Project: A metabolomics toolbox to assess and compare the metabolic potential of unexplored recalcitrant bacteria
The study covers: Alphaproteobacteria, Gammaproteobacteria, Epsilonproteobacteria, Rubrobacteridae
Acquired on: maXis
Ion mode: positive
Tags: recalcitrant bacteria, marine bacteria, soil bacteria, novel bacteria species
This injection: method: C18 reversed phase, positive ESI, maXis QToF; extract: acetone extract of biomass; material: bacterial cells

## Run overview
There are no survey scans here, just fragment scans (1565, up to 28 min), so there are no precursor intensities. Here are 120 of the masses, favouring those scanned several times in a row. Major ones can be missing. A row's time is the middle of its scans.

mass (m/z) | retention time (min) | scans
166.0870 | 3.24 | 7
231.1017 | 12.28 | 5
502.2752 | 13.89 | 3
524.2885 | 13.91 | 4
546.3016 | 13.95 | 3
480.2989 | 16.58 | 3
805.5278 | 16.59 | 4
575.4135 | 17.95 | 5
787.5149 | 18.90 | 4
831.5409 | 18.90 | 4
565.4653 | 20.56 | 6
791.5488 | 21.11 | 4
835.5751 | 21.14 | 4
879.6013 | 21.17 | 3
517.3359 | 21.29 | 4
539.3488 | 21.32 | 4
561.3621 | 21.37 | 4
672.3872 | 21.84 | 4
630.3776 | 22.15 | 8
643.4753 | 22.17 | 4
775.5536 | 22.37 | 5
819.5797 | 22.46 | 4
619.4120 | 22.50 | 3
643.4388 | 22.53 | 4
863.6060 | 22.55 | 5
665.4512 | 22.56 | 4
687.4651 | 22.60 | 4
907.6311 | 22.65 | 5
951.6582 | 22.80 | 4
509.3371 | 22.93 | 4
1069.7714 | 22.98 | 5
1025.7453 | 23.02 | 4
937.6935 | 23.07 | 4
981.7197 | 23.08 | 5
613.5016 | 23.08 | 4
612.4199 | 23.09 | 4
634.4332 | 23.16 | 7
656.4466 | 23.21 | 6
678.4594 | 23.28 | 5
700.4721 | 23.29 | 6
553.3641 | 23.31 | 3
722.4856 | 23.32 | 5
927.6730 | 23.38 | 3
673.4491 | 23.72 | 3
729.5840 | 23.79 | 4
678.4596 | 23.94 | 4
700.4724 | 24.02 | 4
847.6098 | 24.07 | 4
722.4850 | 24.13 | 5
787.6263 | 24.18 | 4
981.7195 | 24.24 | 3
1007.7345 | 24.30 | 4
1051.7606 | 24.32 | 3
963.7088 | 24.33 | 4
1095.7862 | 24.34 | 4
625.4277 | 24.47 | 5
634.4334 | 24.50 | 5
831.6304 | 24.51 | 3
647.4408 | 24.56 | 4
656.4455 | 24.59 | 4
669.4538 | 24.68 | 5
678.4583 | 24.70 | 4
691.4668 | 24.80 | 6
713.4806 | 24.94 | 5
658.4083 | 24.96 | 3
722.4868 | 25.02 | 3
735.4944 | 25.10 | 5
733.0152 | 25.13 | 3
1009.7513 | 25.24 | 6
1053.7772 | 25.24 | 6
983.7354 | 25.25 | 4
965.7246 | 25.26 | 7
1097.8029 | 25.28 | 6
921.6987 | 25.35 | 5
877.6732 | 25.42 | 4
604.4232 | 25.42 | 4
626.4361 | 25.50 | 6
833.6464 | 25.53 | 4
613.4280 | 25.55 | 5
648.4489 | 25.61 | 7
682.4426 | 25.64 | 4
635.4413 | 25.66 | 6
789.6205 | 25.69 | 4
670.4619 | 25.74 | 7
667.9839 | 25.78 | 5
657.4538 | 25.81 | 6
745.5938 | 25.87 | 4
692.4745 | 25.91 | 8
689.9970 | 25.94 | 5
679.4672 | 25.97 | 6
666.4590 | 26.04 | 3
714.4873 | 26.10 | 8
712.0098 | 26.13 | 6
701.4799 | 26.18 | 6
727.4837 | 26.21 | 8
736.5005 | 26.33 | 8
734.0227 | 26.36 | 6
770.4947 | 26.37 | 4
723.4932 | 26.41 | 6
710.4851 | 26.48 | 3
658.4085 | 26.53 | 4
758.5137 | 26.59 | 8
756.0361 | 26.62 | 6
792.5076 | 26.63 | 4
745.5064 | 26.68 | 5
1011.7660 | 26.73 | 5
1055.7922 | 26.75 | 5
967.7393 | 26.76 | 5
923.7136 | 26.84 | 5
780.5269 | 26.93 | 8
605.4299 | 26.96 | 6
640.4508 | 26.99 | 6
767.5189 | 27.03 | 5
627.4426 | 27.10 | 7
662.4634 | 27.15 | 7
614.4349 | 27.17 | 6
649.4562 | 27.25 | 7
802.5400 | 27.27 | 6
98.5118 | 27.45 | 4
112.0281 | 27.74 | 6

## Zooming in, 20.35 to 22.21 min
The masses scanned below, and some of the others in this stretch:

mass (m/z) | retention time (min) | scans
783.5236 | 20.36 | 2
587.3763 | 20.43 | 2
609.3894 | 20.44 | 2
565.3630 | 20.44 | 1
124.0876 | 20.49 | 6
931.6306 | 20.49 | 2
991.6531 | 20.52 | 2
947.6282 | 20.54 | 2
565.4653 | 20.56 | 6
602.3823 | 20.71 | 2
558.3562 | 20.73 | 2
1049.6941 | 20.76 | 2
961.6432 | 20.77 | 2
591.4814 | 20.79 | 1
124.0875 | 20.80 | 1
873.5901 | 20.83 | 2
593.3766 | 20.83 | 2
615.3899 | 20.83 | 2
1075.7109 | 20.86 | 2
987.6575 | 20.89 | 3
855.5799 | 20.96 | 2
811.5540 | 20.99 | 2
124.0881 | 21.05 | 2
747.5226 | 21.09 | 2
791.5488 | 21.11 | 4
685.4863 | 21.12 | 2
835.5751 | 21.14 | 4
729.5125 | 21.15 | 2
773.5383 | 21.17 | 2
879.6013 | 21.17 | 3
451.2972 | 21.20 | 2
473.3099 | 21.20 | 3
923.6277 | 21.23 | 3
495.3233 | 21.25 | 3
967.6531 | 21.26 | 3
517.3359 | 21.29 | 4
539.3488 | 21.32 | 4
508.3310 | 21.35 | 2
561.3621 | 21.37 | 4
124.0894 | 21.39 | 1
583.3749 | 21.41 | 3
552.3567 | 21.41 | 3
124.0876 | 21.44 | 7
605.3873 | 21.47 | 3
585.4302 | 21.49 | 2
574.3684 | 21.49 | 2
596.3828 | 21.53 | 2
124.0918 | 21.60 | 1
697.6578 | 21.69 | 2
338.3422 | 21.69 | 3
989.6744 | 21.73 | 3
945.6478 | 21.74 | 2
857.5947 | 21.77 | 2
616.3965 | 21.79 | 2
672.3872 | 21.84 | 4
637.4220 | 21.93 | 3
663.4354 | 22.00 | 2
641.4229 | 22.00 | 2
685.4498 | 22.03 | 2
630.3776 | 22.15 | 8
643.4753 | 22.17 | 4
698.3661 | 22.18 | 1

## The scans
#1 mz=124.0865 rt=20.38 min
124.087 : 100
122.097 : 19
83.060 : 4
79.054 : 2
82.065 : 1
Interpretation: Likely formula C6H9N3 ([M+H]+, ion C6H10N3+).

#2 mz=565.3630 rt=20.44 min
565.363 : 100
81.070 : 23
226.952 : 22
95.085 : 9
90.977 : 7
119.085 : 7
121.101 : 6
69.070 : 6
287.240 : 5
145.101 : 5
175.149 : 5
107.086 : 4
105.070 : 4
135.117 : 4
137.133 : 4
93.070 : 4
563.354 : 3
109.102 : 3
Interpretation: Low-mass fragments fit 145.101 C11H13+, 137.133 C10H17+, 135.117 C10H15+, 121.101 C9H13+, 119.085 C9H11+, 109.102 C8H13+, 107.086 C8H11+, 105.070 C8H9+, 95.085 C7H11+, 93.070 C7H9+, 81.070 C6H9+, 69.070 C5H9+.

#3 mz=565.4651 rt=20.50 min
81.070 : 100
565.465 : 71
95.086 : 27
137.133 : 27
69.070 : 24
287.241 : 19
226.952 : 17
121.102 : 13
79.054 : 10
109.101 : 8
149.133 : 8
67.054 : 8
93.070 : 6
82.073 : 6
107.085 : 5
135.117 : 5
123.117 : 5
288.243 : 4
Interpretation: Low-mass fragments fit 149.133 C11H17+, 137.133 C10H17+, 135.117 C10H15+, 121.102 C9H13+, 109.101 C8H13+, 107.085 C8H11+, 95.086 C7H11+, 93.070 C7H9+, 81.070 C6H9+, 79.054 C6H7+, 69.070 C5H9+, 67.054 C5H7+. Candidate ion formulas, none certain: C35H65O3S+ 0.12; C38H61O3+ 0.11.

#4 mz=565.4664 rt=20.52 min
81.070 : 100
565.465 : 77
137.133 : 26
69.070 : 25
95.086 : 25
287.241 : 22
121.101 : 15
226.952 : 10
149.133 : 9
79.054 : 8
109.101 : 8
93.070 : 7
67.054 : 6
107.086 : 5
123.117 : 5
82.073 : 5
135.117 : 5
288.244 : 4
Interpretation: Low-mass fragments fit 149.133 C11H17+, 137.133 C10H17+, 123.117 C9H15+, 121.101 C9H13+, 109.101 C8H13+, 107.086 C8H11+, 95.086 C7H11+, 93.070 C7H9+, 81.070 C6H9+, 79.054 C6H7+, 69.070 C5H9+, 67.054 C5H7+. Candidate ion formulas, none certain: C31H65O8+ 0.23.

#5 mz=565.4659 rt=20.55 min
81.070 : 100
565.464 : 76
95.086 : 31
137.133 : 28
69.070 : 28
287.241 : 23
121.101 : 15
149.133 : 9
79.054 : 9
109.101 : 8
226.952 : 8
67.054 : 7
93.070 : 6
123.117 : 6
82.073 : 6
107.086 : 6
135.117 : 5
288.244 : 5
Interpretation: Low-mass fragments fit 149.133 C11H17+, 137.133 C10H17+, 135.117 C10H15+, 123.117 C9H15+, 121.101 C9H13+, 109.101 C8H13+, 107.086 C8H11+, 95.086 C7H11+, 93.070 C7H9+, 81.070 C6H9+, 79.054 C6H7+, 69.070 C5H9+, 67.054 C5H7+. Candidate ion formulas, none certain: C35H65O3S+ 0.19.

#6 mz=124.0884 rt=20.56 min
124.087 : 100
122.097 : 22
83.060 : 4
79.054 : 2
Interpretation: Likely formula C6H9N3 ([M+H]+, ion C6H10N3+).

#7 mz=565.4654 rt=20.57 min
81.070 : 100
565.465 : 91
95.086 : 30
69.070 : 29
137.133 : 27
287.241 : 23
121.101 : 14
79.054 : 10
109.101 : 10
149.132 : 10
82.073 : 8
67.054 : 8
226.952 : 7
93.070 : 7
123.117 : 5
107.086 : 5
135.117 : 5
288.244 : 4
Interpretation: Low-mass fragments fit 149.132 C11H17+, 137.133 C10H17+, 123.117 C9H15+, 121.101 C9H13+, 109.101 C8H13+, 107.086 C8H11+, 95.086 C7H11+, 93.070 C7H9+, 81.070 C6H9+, 79.054 C6H7+, 69.070 C5H9+, 67.054 C5H7+. Candidate ion formulas, none certain: C35H65O3S+ 0.13; C38H61O3+ 0.12.

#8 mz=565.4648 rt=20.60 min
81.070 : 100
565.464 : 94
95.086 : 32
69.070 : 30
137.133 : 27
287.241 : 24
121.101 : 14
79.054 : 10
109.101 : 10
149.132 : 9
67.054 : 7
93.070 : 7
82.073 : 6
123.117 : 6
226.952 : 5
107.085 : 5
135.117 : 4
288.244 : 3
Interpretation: Low-mass fragments fit 149.132 C11H17+, 137.133 C10H17+, 123.117 C9H15+, 121.101 C9H13+, 109.101 C8H13+, 107.085 C8H11+, 95.086 C7H11+, 93.070 C7H9+, 81.070 C6H9+, 79.054 C6H7+, 69.070 C5H9+, 67.054 C5H7+. Candidate ion formulas, none certain: C35H65O3S+ 0.10.

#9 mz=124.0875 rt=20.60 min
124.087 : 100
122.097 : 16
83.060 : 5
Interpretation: Ion formula probably C6H10N3+.

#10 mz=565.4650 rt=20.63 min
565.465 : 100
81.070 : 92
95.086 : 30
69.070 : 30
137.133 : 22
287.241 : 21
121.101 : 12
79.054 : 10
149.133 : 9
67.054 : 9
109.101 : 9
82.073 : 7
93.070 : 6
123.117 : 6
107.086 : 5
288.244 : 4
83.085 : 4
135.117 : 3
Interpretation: Low-mass fragments fit 149.133 C11H17+, 137.133 C10H17+, 123.117 C9H15+, 121.101 C9H13+, 109.101 C8H13+, 107.086 C8H11+, 95.086 C7H11+, 93.070 C7H9+, 81.070 C6H9+, 79.054 C6H7+, 69.070 C5H9+, 67.054 C5H7+. Candidate ion formulas, none certain: C35H65O3S+ 0.15.

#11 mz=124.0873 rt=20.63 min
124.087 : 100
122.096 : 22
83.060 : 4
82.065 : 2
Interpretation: Ion formula probably C6H10N3+.

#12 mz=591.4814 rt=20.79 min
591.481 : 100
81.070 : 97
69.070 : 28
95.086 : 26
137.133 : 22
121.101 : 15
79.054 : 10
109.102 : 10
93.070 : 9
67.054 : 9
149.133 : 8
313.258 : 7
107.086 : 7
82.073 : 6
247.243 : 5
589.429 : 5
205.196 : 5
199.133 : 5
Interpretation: Low-mass fragments fit 149.133 C11H17+, 137.133 C10H17+, 121.101 C9H13+, 109.102 C8H13+, 107.086 C8H11+, 95.086 C7H11+, 93.070 C7H9+, 81.070 C6H9+, 79.054 C6H7+, 69.070 C5H9+, 67.054 C5H7+. Candidate ion formulas, none certain: C33H67O8+ 0.37; C40H63O3+ 0.09.

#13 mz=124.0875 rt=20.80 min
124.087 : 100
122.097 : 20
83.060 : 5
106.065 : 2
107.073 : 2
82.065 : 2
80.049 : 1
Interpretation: Ion formula probably C6H10N3+.

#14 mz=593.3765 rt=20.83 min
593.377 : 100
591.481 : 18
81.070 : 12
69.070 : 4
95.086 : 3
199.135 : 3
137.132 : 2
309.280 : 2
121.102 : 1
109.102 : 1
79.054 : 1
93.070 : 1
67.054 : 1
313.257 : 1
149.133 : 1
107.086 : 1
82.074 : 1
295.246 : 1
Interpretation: Low-mass fragments fit 137.132 C10H17+, 121.102 C9H13+, 109.102 C8H13+, 95.086 C7H11+, 93.070 C7H9+, 81.070 C6H9+, 79.054 C6H7+, 69.070 C5H9+, 67.054 C5H7+.

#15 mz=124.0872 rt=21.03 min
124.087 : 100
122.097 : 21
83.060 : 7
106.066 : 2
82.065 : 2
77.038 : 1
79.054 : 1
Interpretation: Ion formula probably C6H10N3+.

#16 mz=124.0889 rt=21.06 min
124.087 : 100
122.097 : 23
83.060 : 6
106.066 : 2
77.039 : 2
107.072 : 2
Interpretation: Likely formula C6H9N3 ([M+H]+, ion C6H10N3+).

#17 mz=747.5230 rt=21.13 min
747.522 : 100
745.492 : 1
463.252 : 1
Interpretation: Ion formula probably C38H76NaO12+. This ion alone may not settle the call.

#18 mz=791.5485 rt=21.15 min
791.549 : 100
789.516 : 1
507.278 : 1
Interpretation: Ion formula probably C40H80NaO13+. This ion alone may not settle the call.

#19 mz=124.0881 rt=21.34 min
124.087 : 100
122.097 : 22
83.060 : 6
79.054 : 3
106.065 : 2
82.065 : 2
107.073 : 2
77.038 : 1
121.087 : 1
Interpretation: Ion formula probably C6H10N3+.

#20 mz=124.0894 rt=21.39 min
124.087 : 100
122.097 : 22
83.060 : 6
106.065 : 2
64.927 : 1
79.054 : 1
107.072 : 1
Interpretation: Low-mass fragments fit 79.054 C6H7+.

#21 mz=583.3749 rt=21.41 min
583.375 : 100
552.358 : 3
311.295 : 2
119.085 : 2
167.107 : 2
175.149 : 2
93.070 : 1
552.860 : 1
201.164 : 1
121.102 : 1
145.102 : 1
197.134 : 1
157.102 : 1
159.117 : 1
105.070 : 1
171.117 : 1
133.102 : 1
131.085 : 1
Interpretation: Low-mass fragments fit 171.117 C13H15+, 159.117 C12H15+, 157.102 C12H13+, 145.102 C11H13+, 133.102 C10H13+, 131.085 C10H11+, 121.102 C9H13+, 119.085 C9H11+, 105.070 C8H9+, 93.070 C7H9+. Candidate ion formulas, none certain: C32H56O7P+ 0.20.

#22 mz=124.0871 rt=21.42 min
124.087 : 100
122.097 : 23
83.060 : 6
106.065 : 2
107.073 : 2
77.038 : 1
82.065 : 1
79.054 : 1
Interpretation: Ion formula probably C6H10N3+.

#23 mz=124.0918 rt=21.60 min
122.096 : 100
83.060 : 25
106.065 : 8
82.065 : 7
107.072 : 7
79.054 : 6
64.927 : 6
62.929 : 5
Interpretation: No confident match or formula.

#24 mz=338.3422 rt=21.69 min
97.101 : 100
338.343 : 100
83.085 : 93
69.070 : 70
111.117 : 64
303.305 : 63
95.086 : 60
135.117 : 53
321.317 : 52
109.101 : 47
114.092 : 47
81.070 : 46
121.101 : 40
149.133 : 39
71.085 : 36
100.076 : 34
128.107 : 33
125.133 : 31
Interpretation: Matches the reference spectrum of FA 22:1 amide: C22H43NO, ion [M+H]+.
Assigned peaks: m/z 338.343 C22H44NO+ precursor | m/z 321.317 C22H41O+ (loss of NH3) | m/z 303.305 C22H39+ (loss of H2O + NH3) | m/z 149.133 C11H17+ | m/z 135.117 C10H15+ | m/z 128.107 C7H14NO+ | m/z 125.133 C9H17+ | m/z 121.101 C9H13+ | m/z 114.092 C6H12NO+ | m/z 111.117 C8H15+ | m/z 109.101 C8H13+ | m/z 100.076 C5H10NO+ | m/z 97.101 C7H13+ | m/z 95.086 C7H11+ | m/z 83.085 C6H11+ | m/z 81.070 C6H9+ | m/z 71.085 C5H11+ | m/z 69.070 C5H9+

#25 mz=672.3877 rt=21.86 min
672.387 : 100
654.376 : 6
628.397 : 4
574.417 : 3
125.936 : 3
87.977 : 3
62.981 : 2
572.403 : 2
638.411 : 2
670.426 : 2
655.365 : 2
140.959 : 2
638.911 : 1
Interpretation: Precursor loses H2O to 654.376, CO2 to 628.397.

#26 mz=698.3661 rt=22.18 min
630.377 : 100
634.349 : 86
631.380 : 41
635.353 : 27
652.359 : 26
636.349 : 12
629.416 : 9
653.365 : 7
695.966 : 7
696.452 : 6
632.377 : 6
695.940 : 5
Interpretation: Precursor loses CH2O2 to 652.359, CH2O2 + H2O to 634.349.

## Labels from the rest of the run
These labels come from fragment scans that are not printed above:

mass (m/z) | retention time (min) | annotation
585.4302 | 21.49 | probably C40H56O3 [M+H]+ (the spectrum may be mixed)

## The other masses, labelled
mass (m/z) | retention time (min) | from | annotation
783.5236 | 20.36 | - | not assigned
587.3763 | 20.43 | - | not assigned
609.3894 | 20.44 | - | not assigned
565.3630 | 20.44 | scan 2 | not assigned
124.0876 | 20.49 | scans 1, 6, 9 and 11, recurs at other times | probably C6H9N3 [M+H]+ (perhaps background, or a peak's tail)
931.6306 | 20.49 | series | probably an ethoxylated polymer, one of a series with steps of C2H4O
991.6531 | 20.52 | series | probably an ethoxylated polymer, one of a series with steps of C2H4O
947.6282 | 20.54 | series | probably an ethoxylated polymer, one of a series with steps of C2H4O
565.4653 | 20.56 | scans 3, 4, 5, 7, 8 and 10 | not assigned
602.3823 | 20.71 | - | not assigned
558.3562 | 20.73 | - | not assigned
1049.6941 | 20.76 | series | probably an ethoxylated polymer, one of a series with steps of C2H4O
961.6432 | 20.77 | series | probably an ethoxylated polymer, one of a series with steps of C2H4O
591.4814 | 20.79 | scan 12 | not assigned
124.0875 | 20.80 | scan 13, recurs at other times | tentatively C6H10N3+ (perhaps background, or a peak's tail)
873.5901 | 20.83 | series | probably an ethoxylated polymer, one of a series with steps of C2H4O
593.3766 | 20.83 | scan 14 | not assigned
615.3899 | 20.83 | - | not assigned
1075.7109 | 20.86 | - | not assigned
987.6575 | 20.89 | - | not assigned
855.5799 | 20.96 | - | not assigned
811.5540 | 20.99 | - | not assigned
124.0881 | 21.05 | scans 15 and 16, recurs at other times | probably C6H9N3 [M+H]+ (perhaps background, or a peak's tail)
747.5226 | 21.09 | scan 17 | tentatively C38H76NaO12+
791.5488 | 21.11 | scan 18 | tentatively C40H80NaO13+, in a PEG-type series, so probably a contaminant
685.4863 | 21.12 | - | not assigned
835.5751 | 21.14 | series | probably an ethoxylated polymer, one of a series with steps of C2H4O
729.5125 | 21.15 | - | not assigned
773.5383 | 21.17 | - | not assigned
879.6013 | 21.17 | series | probably an ethoxylated polymer, one of a series with steps of C2H4O
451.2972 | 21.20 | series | probably an ethoxylated polymer, one of a series with steps of C2H4O
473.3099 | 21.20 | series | probably an ethoxylated polymer, one of a series with steps of C2H4O
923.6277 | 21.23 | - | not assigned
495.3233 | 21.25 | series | probably an ethoxylated polymer, one of a series with steps of C2H4O
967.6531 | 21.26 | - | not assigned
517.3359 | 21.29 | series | probably an ethoxylated polymer, one of a series with steps of C2H4O
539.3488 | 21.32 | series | probably an ethoxylated polymer, one of a series with steps of C2H4O
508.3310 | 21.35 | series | probably an ethoxylated polymer, one of a series with steps of C2H4O
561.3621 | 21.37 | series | probably an ethoxylated polymer, one of a series with steps of C2H4O
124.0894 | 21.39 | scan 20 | not assigned
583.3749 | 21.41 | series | probably an ethoxylated polymer, one of a series with steps of C2H4O
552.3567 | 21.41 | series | probably an ethoxylated polymer, one of a series with steps of C2H4O
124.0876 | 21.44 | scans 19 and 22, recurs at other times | tentatively C6H10N3+ (perhaps background, or a peak's tail)
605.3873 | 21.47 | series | probably an ethoxylated polymer, one of a series with steps of C2H4O
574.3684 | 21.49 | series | probably an ethoxylated polymer, one of a series with steps of C2H4O
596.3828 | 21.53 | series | probably an ethoxylated polymer, one of a series with steps of C2H4O
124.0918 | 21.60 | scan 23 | not assigned
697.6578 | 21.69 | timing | probably [2M+Na]+ of the molecule that gives 338.3422 (putatively FA 22:1 amide), usually a lab contaminant
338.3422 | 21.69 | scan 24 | putatively FA 22:1 amide, C22H43NO [M+H]+, usually a lab contaminant
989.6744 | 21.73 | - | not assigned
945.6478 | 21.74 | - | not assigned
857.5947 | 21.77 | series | probably an ethoxylated polymer, one of a series with steps of C2H4O
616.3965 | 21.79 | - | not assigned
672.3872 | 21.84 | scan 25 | not assigned
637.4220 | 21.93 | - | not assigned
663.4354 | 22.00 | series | probably an ethoxylated polymer, one of a series with steps of C2H4O
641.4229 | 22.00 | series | probably an ethoxylated polymer, one of a series with steps of C2H4O
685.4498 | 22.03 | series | probably an ethoxylated polymer, one of a series with steps of C2H4O
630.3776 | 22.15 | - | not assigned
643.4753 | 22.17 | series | probably an ethoxylated polymer, one of a series with steps of C2H4O
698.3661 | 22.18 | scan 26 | not assigned

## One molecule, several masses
- At 21.69 min, 2 masses probably come from one molecule, putatively FA 22:1 amide (C22H43NO), usually a lab contaminant: 338.3422 [M+H]+ and 697.6578 [2M+Na]+.